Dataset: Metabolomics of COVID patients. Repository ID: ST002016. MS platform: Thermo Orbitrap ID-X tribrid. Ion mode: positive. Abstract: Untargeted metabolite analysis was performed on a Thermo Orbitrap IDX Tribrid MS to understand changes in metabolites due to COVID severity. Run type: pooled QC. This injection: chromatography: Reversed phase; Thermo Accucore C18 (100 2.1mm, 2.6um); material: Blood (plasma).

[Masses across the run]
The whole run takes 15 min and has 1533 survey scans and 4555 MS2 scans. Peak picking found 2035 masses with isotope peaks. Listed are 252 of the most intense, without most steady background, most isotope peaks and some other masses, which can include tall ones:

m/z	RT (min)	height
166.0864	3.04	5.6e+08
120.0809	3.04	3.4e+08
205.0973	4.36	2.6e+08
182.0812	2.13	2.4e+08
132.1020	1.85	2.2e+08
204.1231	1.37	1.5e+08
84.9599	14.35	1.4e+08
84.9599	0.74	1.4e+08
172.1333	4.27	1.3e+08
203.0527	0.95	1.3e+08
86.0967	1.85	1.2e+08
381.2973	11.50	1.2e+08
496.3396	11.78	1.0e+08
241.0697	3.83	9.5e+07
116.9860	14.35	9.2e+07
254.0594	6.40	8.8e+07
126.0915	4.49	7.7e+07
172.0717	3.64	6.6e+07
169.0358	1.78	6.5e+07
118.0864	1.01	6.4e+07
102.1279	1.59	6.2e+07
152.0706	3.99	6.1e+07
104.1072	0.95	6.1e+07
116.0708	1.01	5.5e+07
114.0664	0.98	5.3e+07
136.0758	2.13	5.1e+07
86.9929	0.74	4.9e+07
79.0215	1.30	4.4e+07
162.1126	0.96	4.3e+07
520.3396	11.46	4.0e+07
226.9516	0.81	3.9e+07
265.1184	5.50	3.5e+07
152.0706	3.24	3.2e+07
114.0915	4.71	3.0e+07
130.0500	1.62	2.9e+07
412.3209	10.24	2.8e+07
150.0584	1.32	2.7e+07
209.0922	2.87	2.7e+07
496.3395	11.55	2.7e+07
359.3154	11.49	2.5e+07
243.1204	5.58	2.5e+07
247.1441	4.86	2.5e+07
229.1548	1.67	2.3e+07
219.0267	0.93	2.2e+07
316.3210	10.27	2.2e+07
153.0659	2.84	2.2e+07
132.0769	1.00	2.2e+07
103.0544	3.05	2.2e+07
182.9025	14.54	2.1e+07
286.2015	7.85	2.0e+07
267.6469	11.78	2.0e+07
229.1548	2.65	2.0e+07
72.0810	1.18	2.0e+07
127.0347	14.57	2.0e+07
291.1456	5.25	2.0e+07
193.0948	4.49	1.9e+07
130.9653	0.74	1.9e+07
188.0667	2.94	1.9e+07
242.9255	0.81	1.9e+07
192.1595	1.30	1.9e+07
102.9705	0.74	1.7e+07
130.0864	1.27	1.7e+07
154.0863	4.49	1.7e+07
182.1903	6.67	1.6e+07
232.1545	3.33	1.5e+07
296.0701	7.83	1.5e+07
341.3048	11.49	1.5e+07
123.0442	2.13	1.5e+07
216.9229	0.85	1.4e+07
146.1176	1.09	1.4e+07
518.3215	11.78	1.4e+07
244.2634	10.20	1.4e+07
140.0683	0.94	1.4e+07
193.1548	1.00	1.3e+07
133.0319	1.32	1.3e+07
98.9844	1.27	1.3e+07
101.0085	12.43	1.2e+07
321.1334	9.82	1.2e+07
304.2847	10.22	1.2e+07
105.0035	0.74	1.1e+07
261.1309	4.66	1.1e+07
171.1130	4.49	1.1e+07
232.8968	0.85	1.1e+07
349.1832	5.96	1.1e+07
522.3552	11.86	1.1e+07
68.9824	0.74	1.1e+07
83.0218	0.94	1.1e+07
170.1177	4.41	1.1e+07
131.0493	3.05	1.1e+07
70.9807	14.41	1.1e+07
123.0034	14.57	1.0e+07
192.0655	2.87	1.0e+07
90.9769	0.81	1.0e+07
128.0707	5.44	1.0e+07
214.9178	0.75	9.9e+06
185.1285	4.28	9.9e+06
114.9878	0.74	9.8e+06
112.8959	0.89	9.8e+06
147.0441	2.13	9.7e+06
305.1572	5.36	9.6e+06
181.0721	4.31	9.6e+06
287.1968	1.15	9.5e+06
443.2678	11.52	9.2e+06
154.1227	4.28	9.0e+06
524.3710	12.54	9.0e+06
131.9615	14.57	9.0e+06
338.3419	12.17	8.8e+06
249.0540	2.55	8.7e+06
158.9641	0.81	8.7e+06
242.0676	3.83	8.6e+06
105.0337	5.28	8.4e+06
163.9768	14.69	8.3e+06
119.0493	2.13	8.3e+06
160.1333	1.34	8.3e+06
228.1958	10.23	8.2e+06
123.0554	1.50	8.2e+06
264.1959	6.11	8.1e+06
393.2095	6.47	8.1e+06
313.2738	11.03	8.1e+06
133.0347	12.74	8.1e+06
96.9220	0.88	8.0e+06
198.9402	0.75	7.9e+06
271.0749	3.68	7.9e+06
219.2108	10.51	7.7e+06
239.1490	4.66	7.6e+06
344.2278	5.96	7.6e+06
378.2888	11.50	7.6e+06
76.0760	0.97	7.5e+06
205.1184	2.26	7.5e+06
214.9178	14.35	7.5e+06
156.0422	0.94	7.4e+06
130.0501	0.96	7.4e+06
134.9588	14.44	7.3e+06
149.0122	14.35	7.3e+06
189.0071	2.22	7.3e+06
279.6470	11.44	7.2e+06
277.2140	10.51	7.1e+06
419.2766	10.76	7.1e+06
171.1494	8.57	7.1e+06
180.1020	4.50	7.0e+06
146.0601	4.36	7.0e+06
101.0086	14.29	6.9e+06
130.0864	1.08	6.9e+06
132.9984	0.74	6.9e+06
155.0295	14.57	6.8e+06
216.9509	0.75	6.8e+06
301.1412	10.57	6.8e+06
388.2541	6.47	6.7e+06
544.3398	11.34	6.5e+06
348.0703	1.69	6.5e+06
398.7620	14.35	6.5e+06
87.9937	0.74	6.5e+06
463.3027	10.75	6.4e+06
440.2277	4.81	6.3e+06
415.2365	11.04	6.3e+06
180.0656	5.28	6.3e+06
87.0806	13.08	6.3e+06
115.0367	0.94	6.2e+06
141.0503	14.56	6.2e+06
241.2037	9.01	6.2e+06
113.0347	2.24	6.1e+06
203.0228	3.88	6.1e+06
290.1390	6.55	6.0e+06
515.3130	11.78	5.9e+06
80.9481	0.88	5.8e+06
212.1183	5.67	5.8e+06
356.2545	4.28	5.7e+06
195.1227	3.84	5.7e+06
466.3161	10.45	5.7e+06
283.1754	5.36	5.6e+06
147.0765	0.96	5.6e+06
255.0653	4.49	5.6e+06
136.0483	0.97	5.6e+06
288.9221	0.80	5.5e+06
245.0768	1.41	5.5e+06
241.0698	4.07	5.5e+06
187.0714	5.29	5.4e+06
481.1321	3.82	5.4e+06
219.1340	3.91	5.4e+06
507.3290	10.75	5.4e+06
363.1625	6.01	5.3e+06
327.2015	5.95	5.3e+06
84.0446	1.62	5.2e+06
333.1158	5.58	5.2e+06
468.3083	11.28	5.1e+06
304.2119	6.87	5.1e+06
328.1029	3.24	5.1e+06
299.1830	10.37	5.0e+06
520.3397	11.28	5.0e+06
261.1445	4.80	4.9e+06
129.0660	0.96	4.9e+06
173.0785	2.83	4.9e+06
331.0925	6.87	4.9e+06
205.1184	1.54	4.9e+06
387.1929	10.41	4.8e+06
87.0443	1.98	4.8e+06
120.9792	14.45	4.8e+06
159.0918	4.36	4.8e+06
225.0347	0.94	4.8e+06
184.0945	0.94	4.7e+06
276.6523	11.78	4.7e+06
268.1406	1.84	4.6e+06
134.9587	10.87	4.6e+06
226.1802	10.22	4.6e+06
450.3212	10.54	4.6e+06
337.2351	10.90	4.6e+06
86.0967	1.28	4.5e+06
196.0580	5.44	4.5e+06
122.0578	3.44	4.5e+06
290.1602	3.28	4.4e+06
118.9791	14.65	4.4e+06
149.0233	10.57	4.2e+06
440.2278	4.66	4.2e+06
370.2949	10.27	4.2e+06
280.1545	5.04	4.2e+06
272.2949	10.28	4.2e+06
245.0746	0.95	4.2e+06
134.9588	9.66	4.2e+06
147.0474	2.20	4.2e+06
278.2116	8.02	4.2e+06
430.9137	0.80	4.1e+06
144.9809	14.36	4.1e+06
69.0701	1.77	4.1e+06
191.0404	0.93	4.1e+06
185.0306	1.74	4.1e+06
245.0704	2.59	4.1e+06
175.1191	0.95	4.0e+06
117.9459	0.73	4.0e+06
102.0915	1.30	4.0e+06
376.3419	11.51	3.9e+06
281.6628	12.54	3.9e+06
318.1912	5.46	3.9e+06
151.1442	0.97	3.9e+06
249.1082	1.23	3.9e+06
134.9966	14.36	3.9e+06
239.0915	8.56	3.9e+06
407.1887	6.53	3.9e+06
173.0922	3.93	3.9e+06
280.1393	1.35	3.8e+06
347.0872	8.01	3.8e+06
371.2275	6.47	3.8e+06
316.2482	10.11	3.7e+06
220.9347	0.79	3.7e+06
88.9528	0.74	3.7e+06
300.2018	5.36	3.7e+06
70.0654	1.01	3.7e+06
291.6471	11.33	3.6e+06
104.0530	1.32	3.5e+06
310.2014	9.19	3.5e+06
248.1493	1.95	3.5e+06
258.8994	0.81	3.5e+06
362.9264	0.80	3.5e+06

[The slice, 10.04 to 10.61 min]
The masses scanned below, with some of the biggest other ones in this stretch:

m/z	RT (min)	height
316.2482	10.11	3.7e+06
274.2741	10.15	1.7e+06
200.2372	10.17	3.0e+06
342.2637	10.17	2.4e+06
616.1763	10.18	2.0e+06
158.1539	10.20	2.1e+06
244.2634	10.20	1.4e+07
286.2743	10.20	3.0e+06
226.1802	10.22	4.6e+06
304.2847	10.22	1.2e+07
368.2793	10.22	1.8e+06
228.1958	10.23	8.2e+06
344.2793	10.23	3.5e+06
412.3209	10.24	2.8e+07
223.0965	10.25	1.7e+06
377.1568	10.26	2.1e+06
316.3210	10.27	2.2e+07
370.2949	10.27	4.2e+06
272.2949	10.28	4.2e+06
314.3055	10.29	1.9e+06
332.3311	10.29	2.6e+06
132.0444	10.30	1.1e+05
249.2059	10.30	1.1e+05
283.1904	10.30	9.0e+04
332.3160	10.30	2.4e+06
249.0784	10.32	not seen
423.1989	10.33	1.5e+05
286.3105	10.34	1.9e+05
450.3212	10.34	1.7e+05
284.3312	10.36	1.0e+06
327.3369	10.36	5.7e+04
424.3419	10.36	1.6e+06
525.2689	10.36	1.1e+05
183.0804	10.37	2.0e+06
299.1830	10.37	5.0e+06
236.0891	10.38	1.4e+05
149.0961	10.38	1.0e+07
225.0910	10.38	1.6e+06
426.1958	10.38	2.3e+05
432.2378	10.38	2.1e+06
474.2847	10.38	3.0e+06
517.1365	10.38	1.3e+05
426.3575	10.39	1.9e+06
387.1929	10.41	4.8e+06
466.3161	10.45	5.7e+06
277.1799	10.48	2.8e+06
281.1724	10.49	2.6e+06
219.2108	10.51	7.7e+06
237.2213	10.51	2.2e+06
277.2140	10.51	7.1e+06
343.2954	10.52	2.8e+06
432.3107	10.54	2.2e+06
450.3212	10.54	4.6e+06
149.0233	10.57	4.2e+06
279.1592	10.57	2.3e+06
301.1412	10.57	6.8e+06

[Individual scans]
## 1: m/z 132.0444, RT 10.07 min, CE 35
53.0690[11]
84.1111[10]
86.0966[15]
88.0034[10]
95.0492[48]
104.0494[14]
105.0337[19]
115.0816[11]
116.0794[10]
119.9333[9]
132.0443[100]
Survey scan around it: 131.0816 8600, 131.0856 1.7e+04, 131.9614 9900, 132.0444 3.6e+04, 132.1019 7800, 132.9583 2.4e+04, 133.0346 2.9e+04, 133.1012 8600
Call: Composition C8H6NO+; not identified further. This scan alone may not settle the call.

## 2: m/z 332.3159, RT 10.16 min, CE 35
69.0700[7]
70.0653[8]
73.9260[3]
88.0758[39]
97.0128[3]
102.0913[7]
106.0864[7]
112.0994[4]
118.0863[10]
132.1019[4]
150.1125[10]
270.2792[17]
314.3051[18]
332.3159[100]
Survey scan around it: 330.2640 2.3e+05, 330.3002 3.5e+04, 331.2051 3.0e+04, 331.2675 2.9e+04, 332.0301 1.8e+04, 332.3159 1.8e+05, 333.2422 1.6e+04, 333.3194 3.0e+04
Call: C19H42NO3+; most likely C19H41NO3 as [M+H]+. No structure assigned. Class: Organonitrogen compounds.
Candidates, with the chance of each:
  19% CCCCCCCCCCCCCN(CCO)CCOCCO as [M+H]+ (in silico)
  8% tris(2-hydroxyethyl)-tridecylazanium, CCCCCCCCCCCCC[N+](CCO)(CCO)CCO as [M]+
  73% none of these
Annotated peaks:
  69.0700: C5H9+
  70.0653: C4H8N+
  88.0758: C4H10NO+
  102.0913: C5H12NO+
  106.0864: C4H12NO2+
  118.0863: C5H12NO2+
  132.1019: C6H14NO2+
  150.1125: C6H16NO3+
  270.2792: C17H36NO+
  314.3051: C19H40NO2+
  332.3159: C19H42NO3+ precursor

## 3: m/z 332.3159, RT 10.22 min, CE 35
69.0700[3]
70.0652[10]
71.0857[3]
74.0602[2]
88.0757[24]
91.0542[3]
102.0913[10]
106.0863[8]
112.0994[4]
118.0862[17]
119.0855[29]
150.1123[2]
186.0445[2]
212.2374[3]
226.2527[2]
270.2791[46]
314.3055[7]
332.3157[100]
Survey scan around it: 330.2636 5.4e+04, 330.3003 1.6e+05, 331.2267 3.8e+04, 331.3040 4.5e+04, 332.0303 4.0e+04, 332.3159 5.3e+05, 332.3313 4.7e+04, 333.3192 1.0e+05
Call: Best ion formula, uncertain: C19H42NO3+.
Annotated peaks:
  69.0700: C5H9+
  70.0652: C4H8N+
  71.0857: C5H11+
  74.0602: C3H8NO+
  88.0757: C4H10NO+
  91.0542: C7H7+
  102.0913: C5H12NO+
  106.0863: C4H12NO2+
  118.0862: C5H12NO2+
  119.0855: C9H11+
  150.1123: C6H16NO3+
  212.2374: C14H30N+
  226.2527: C15H32N+
  270.2791: C17H36NO+
  314.3055: C19H40NO2+
  332.3157: C19H42NO3+ precursor

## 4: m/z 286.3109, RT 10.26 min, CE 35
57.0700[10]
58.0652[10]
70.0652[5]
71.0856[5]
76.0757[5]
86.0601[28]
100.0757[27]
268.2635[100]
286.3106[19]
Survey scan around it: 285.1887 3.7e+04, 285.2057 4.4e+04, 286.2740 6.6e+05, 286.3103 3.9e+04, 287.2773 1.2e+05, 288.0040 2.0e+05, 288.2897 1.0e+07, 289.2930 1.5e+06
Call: Best ion formula, uncertain: C18H40NO+. The spectrum may be mixed.

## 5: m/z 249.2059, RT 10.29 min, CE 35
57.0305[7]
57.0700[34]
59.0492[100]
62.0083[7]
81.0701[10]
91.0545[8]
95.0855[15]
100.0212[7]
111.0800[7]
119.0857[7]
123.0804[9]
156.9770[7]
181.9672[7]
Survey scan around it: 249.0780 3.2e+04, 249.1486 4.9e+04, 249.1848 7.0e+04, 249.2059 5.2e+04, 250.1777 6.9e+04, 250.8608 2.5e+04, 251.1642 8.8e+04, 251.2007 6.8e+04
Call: C13H29O4+; most likely C13H28O4 as [M+H]+. No structure assigned.
Candidates for C13H28O4 [M+H]+, with the chance of each:
  13% Tripropylene glycol butyl ether, CCCCOC(CC)OC(C)COC(O)CC
  3% 2-[2-[2-(2-methylpropoxy)propoxy]propoxy]propan-1-ol, CC(C)COC(C)COC(C)COC(C)CO
  3% Tri(propylene glycol) butyl ether, CCCCOCC(C)OCC(C)OCC(C)O
  81% none of these
Annotated peaks:
  57.0700: C4H9+
  59.0492: C3H7O+
  81.0701: C6H9+
  91.0545: C7H7+
  95.0855: C7H11+
  111.0800: C7H11O+
  119.0857: C9H11+
  123.0804: C8H11O+

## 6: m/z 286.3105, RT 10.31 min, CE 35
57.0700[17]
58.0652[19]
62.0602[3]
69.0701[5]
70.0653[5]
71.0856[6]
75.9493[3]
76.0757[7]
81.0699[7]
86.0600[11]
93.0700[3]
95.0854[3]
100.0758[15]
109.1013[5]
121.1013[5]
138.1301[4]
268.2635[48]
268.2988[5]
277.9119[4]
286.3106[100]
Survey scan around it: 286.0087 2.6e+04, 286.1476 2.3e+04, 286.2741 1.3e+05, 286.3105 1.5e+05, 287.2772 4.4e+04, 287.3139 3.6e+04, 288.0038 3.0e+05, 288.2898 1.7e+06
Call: Best ion formula, uncertain: C18H40NO+. The call may need more than this one scan. The spectrum may be mixed.

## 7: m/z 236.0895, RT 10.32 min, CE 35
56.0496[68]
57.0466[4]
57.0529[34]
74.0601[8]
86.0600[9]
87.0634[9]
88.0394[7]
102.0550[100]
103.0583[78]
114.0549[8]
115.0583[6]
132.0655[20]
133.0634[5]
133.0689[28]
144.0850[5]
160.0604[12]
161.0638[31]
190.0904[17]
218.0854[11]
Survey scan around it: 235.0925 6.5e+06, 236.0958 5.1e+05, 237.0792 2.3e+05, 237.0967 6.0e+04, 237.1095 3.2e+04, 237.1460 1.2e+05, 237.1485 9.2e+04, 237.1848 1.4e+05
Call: Small ions: 160.0604 C6H10NO4+, 132.0655 C5H10NO3+, 114.0549 C5H8NO2+, 102.0550 C4H8NO2+, 88.0394 C3H6NO2+, 86.0600 C4H8NO+, 74.0601 C3H8NO+, 56.0496 C3H6N+. Formula: undetermined. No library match. The spectrum may be mixed.

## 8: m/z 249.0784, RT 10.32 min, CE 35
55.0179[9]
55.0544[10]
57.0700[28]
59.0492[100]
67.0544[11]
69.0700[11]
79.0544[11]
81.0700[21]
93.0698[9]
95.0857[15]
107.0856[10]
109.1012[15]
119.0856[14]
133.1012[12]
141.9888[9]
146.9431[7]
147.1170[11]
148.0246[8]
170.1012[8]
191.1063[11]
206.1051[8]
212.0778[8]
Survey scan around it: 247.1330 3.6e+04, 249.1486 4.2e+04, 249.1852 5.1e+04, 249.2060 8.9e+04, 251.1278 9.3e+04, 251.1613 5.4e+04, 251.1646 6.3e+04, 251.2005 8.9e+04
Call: Small ions: 133.1012 C10H13+, 119.0856 C9H11+, 109.1012 C8H13+, 107.0856 C8H11+, 95.0857 C7H11+, 93.0698 C7H9+, 81.0700 C6H9+, 79.0544 C6H7+, 69.0700 C5H9+, 67.0544 C5H7+, 59.0492 C3H7O+, 57.0700 C4H9+, 55.0544 C4H7+, 55.0179 C3H3O+. Ranked ion formulas (unconfirmed): C13H14ClN2O+, score 0.18. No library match.

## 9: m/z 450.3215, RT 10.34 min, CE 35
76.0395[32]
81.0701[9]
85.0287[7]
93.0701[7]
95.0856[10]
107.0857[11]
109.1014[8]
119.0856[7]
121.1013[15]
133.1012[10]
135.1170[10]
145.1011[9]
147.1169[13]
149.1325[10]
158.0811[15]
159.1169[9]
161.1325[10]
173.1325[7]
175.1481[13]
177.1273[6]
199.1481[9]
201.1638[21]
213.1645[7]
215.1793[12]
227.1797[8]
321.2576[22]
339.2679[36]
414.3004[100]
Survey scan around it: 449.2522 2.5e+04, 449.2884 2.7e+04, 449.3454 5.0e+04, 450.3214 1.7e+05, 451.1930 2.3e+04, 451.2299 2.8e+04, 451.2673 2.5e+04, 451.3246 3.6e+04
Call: C26H43NO5, seen as [M+H]+. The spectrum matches Glycoursodeoxycholic acid, CC(CCC(=O)NCC(=O)O)C1CCC2C3C(O)CC4CC(O)CCC4(C)C3CCC12C (MSI level 2). The isomer glycodeoxycholic acid (CC(CCC(=O)NCC(=O)O)C1CCC2C3CCC4CC(O)CCC4(C)C3CC(O)C12C) fits about as well.
Annotated peaks:
  76.0395: C2H6NO2+
  81.0701: C6H9+
  93.0701: C7H9+
  95.0856: C7H11+
  107.0857: C8H11+
  109.1014: C8H13+
  119.0856: C9H11+
  121.1013: C9H13+
  133.1012: C10H13+
  135.1170: C10H15+
  145.1011: C11H13+
  147.1169: C11H15+
  149.1325: C11H17+
  158.0811: C7H12NO3+
  159.1169: C12H15+
  161.1325: C12H17+
  173.1325: C13H17+
  175.1481: C13H19+
  177.1273: C12H17O+
  199.1481: C15H19+
  201.1638: C15H21+
  213.1645: C16H21+
  215.1793: C16H23+
  227.1797: C17H23+
  321.2576: C24H33+
  339.2679: C24H35O+
  414.3004: C26H40NO3+

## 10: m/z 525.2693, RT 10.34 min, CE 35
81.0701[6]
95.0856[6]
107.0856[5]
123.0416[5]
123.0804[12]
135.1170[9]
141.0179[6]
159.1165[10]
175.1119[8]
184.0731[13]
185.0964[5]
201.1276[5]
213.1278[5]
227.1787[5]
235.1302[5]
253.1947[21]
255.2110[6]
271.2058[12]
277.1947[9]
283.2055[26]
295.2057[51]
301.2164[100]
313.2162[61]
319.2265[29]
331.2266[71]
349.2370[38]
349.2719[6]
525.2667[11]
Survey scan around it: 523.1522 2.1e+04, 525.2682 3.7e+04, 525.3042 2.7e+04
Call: C27H41O10+; most likely C27H40O10 as [M+H]+. No structure assigned. Class: Steroids and steroid derivatives.
Candidates for C27H40O10 [M+H]+, with the chance of each:
  8% CC12CC(=O)C3C(CCC4CC(O)CCC43C)C1CCC2C(=O)COC1OC(C(=O)O)C(O)C(O)C1O
  7% CC12CC(=O)C3C(CCC4CC(OC5OC(C(=O)O)C(O)C(O)C5O)CCC43C)C1CCC2C(=O)CO
  3% CC12CCC(=O)CC1CCC1C2CCC2(C)C1CCC2(O)C(=O)COC1OC(C(=O)O)C(O)C(O)C1O (in silico)
  82% none of these
Annotated peaks:
  81.0701: C6H9+
  95.0856: C7H11+
  107.0856: C8H11+
  123.0804: C8H11O+
  135.1170: C10H15+
  141.0179: C6H5O4+
  159.1165: C12H15+
  175.1119: C12H15O+
  185.0964: C13H13O+
  201.1276: C14H17O+
  213.1278: C15H17O+
  227.1787: C17H23+
  253.1947: C19H25+
  255.2110: C19H27+
  271.2058: C19H27O+
  277.1947: C21H25+
  283.2055: C20H27O+
  295.2057: C21H27O+
  301.2164: C20H29O2+
  313.2162: C21H29O2+
  319.2265: C20H31O3+
  331.2266: C21H31O3+
  349.2370: C21H33O4+
  525.2667: C27H41O10+ precursor

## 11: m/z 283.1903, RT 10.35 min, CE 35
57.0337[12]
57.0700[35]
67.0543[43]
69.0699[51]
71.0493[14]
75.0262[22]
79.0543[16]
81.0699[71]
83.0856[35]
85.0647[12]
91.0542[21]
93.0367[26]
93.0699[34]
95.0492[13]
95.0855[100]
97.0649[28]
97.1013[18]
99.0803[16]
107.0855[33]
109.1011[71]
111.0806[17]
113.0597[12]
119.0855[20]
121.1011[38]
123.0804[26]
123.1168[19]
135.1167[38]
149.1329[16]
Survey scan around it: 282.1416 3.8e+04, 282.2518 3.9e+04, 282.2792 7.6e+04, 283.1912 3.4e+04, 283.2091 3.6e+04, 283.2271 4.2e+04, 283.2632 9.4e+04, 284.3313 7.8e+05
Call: Composition C16H27O4+; not identified further.
Annotated peaks:
  57.0337: C3H5O+
  57.0700: C4H9+
  67.0543: C5H7+
  69.0699: C5H9+
  71.0493: C4H7O+
  79.0543: C6H7+
  81.0699: C6H9+
  83.0856: C6H11+
  85.0647: C5H9O+
  91.0542: C7H7+
  93.0699: C7H9+
  95.0492: C6H7O+
  95.0855: C7H11+
  97.0649: C6H9O+
  97.1013: C7H13+
  99.0803: C6H11O+
  107.0855: C8H11+
  109.1011: C8H13+
  111.0806: C7H11O+
  113.0597: C6H9O2+
  119.0855: C9H11+
  121.1011: C9H13+
  123.0804: C8H11O+
  123.1168: C9H15+
  135.1167: C10H15+
  149.1329: C11H17+

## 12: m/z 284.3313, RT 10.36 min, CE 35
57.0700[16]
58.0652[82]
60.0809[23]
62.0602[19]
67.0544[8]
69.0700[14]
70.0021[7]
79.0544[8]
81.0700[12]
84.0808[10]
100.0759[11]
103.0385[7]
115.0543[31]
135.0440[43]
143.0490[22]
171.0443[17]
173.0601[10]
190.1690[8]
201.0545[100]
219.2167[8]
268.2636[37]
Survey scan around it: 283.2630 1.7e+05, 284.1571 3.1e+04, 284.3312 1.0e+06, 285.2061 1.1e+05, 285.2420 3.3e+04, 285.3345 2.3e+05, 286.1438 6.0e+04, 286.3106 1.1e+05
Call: Best ion formula, uncertain: C19H42N+. The call may need more than this one scan. Some main peaks are unassigned, so the spectrum may be mixed.

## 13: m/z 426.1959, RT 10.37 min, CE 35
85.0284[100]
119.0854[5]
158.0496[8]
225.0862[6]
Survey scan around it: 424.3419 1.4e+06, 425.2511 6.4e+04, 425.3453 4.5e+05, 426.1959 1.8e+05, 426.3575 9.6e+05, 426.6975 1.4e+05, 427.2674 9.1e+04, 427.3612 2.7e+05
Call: Small ions: 119.0854 C9H11+, 85.0284 C4H5O2+. Formula: undetermined. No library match. The spectrum may be mixed.

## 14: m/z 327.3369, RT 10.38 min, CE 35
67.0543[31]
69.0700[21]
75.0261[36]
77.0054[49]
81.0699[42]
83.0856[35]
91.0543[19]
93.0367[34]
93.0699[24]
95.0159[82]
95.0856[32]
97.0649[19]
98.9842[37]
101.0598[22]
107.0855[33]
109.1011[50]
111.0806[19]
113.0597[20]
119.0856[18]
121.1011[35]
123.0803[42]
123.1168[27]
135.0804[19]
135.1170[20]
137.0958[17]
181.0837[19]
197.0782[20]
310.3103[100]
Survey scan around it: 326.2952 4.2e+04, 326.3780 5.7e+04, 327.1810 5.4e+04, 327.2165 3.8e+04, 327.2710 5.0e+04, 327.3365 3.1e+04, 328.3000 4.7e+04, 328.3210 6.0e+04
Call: Best ion formula, uncertain: C20H43N2O+. The spectrum may be mixed.
Annotated peaks:
  67.0543: C5H7+
  69.0700: C5H9+
  81.0699: C6H9+
  83.0856: C6H11+
  91.0543: C7H7+
  93.0699: C7H9+
  95.0856: C7H11+
  97.0649: C6H9O+
  107.0855: C8H11+
  109.1011: C8H13+
  111.0806: C7H11O+
  119.0856: C9H11+
  121.1011: C9H13+
  123.0803: C8H11O+
  123.1168: C9H15+
  135.1170: C10H15+
  137.0958: C9H13O+
  310.3103: C20H40NO+

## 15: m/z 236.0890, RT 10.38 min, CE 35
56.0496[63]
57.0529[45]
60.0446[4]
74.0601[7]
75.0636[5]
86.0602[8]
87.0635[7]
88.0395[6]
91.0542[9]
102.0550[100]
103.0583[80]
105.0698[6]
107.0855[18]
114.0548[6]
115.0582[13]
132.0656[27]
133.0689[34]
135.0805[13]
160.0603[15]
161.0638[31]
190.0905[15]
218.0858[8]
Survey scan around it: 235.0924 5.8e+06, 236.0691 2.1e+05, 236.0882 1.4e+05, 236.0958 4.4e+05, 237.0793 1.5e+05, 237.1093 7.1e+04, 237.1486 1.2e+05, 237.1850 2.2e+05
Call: Small ions: 160.0603 C6H10NO4+, 135.0805 C9H11O+, 132.0656 C5H10NO3+, 114.0548 C5H8NO2+, 107.0855 C8H11+, 105.0698 C8H9+, 102.0550 C4H8NO2+, 91.0542 C7H7+, 88.0395 C3H6NO2+, 86.0602 C4H8NO+, 74.0601 C3H8NO+, 56.0496 C3H6N+. Formula: undetermined. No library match. The spectrum may be mixed.

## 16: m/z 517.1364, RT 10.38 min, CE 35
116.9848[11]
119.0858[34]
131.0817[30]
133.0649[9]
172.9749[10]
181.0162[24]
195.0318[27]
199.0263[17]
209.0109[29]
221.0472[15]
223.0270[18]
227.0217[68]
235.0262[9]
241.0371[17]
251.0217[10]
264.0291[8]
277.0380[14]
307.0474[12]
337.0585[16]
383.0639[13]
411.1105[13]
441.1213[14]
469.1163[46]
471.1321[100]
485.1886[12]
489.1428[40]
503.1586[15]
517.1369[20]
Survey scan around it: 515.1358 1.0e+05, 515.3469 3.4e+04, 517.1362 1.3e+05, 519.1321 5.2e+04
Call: Losses from the precursor: CO to 489.1428, CH2O2 to 471.1321. Small ions: 131.0817 C5H11N2O2+, 119.0858 C9H11+. Formula: undetermined. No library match.

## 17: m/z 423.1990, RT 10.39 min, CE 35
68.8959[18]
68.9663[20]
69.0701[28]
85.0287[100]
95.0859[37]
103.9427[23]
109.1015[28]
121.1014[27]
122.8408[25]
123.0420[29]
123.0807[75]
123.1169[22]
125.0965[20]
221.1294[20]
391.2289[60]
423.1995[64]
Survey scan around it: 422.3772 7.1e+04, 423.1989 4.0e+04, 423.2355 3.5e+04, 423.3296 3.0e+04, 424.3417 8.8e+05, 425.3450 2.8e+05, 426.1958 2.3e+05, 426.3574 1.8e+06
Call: Best ion formula, uncertain: C20H32NaO8+. The spectrum may be mixed.
Annotated peaks:
  69.0701: C5H9+
  85.0287: C4H5O2+
  95.0859: C7H11+
  109.1015: C8H13+
  121.1014: C9H13+
  123.0420: C5H8NaO2+
  123.0807: C8H11O+
  123.1169: C9H15+
  125.0965: C8H13O+
  423.1995: C20H32NaO8+ precursor

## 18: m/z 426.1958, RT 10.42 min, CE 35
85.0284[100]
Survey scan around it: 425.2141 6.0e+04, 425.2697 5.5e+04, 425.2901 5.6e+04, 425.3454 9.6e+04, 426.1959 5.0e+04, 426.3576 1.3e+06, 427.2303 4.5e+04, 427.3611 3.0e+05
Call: Small ions: 85.0284 C4H5O2+. Formula: undetermined. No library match. The spectrum may be mixed.

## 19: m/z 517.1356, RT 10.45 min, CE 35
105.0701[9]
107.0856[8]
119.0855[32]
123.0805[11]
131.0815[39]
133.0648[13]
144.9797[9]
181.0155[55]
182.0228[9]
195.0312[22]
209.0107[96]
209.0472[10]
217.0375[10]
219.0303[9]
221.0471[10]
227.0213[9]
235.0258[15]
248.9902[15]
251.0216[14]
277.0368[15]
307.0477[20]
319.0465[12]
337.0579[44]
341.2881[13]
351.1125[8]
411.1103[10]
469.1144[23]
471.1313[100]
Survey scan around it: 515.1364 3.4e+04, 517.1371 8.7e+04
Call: Losses from the precursor: CH2O2 to 471.1313. Small ions: 131.0815 C5H11N2O2+, 123.0805 C8H11O+, 119.0855 C9H11+, 107.0856 C8H11+, 105.0701 C8H9+. Ranked ion formulas (unconfirmed): C26H21N4O8+, score 0.22. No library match.

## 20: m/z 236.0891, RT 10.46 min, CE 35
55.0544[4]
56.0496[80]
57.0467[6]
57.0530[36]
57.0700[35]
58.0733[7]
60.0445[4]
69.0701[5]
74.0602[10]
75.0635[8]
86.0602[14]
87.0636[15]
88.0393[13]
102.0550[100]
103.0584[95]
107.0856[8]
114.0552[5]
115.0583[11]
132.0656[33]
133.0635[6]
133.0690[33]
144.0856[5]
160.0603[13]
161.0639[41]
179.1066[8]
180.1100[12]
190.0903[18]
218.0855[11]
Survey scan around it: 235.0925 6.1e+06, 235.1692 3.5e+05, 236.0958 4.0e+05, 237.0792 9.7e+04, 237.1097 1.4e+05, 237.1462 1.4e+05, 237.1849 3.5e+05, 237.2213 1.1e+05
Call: Small ions: 160.0603 C6H10NO4+, 132.0656 C5H10NO3+, 107.0856 C8H11+, 102.0550 C4H8NO2+, 88.0393 C3H6NO2+, 86.0602 C4H8NO+, 74.0602 C3H8NO+, 57.0700 C4H9+, 56.0496 C3H6N+. Formula: undetermined. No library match.

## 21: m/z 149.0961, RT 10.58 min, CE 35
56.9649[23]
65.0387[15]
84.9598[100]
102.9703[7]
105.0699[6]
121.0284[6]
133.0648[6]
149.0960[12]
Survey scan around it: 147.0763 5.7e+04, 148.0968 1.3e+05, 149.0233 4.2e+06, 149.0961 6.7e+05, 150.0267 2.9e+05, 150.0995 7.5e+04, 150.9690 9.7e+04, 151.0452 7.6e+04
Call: Best ion formula, uncertain: C10H13O+. Some main peaks are unassigned, so the spectrum may be mixed. The spectrum may be mixed.

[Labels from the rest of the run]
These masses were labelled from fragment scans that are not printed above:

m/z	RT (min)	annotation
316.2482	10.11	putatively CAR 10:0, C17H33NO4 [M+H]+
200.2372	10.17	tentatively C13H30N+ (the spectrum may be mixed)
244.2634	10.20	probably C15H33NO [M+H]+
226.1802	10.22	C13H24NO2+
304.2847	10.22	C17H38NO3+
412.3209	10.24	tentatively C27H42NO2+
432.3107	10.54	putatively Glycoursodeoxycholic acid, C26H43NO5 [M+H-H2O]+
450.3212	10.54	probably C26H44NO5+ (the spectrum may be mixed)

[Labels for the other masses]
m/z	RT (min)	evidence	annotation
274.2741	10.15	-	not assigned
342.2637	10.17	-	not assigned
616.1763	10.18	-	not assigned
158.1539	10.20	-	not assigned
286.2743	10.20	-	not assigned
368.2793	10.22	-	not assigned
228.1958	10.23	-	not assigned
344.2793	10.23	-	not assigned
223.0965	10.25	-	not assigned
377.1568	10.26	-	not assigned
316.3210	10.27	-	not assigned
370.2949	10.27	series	likely an ethoxylated polymer, in a series 44.026 Da apart in neutral mass
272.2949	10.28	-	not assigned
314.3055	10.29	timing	probably [M+H-H2O]+ of the molecule that gives 332.3160 (C19H41NO3)
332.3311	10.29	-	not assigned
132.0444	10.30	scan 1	probably C8H6NO+
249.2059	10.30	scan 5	probably C13H28O4 [M+H]+
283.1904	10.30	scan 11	C16H27O4+
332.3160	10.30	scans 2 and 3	probably C19H41NO3 [M+H]+
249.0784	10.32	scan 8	not assigned
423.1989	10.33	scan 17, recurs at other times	tentatively C20H32NaO8+ (the spectrum may be mixed) (perhaps background, or a peak's tail)
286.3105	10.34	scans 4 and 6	tentatively C18H40NO+ (the spectrum may be mixed)
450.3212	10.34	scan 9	putatively Glycoursodeoxycholic acid or an isomer, C26H43NO5 [M+H]+
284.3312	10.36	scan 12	tentatively C19H42N+ (the spectrum may be mixed)
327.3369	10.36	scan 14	tentatively C20H43N2O+ (the spectrum may be mixed)
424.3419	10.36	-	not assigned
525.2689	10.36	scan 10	probably C27H40O10 [M+H]+
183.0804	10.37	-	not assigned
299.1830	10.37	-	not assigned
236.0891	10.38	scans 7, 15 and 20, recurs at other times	not assigned (perhaps background, or a peak's tail)
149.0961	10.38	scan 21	tentatively C10H13O+ (the spectrum may be mixed)
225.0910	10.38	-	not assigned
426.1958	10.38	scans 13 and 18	not assigned
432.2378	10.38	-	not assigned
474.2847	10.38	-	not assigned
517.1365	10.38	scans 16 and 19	not assigned
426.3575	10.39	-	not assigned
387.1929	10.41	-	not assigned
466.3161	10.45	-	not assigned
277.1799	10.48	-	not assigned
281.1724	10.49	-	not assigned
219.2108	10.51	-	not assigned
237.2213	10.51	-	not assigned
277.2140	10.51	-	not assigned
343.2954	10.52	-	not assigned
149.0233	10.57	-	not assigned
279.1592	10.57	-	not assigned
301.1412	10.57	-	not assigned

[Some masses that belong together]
- At 10.30 min, 2 masses probably come from one molecule, C19H41NO3: 332.3160 [M+H]+ and 314.3055 [M+H-H2O]+.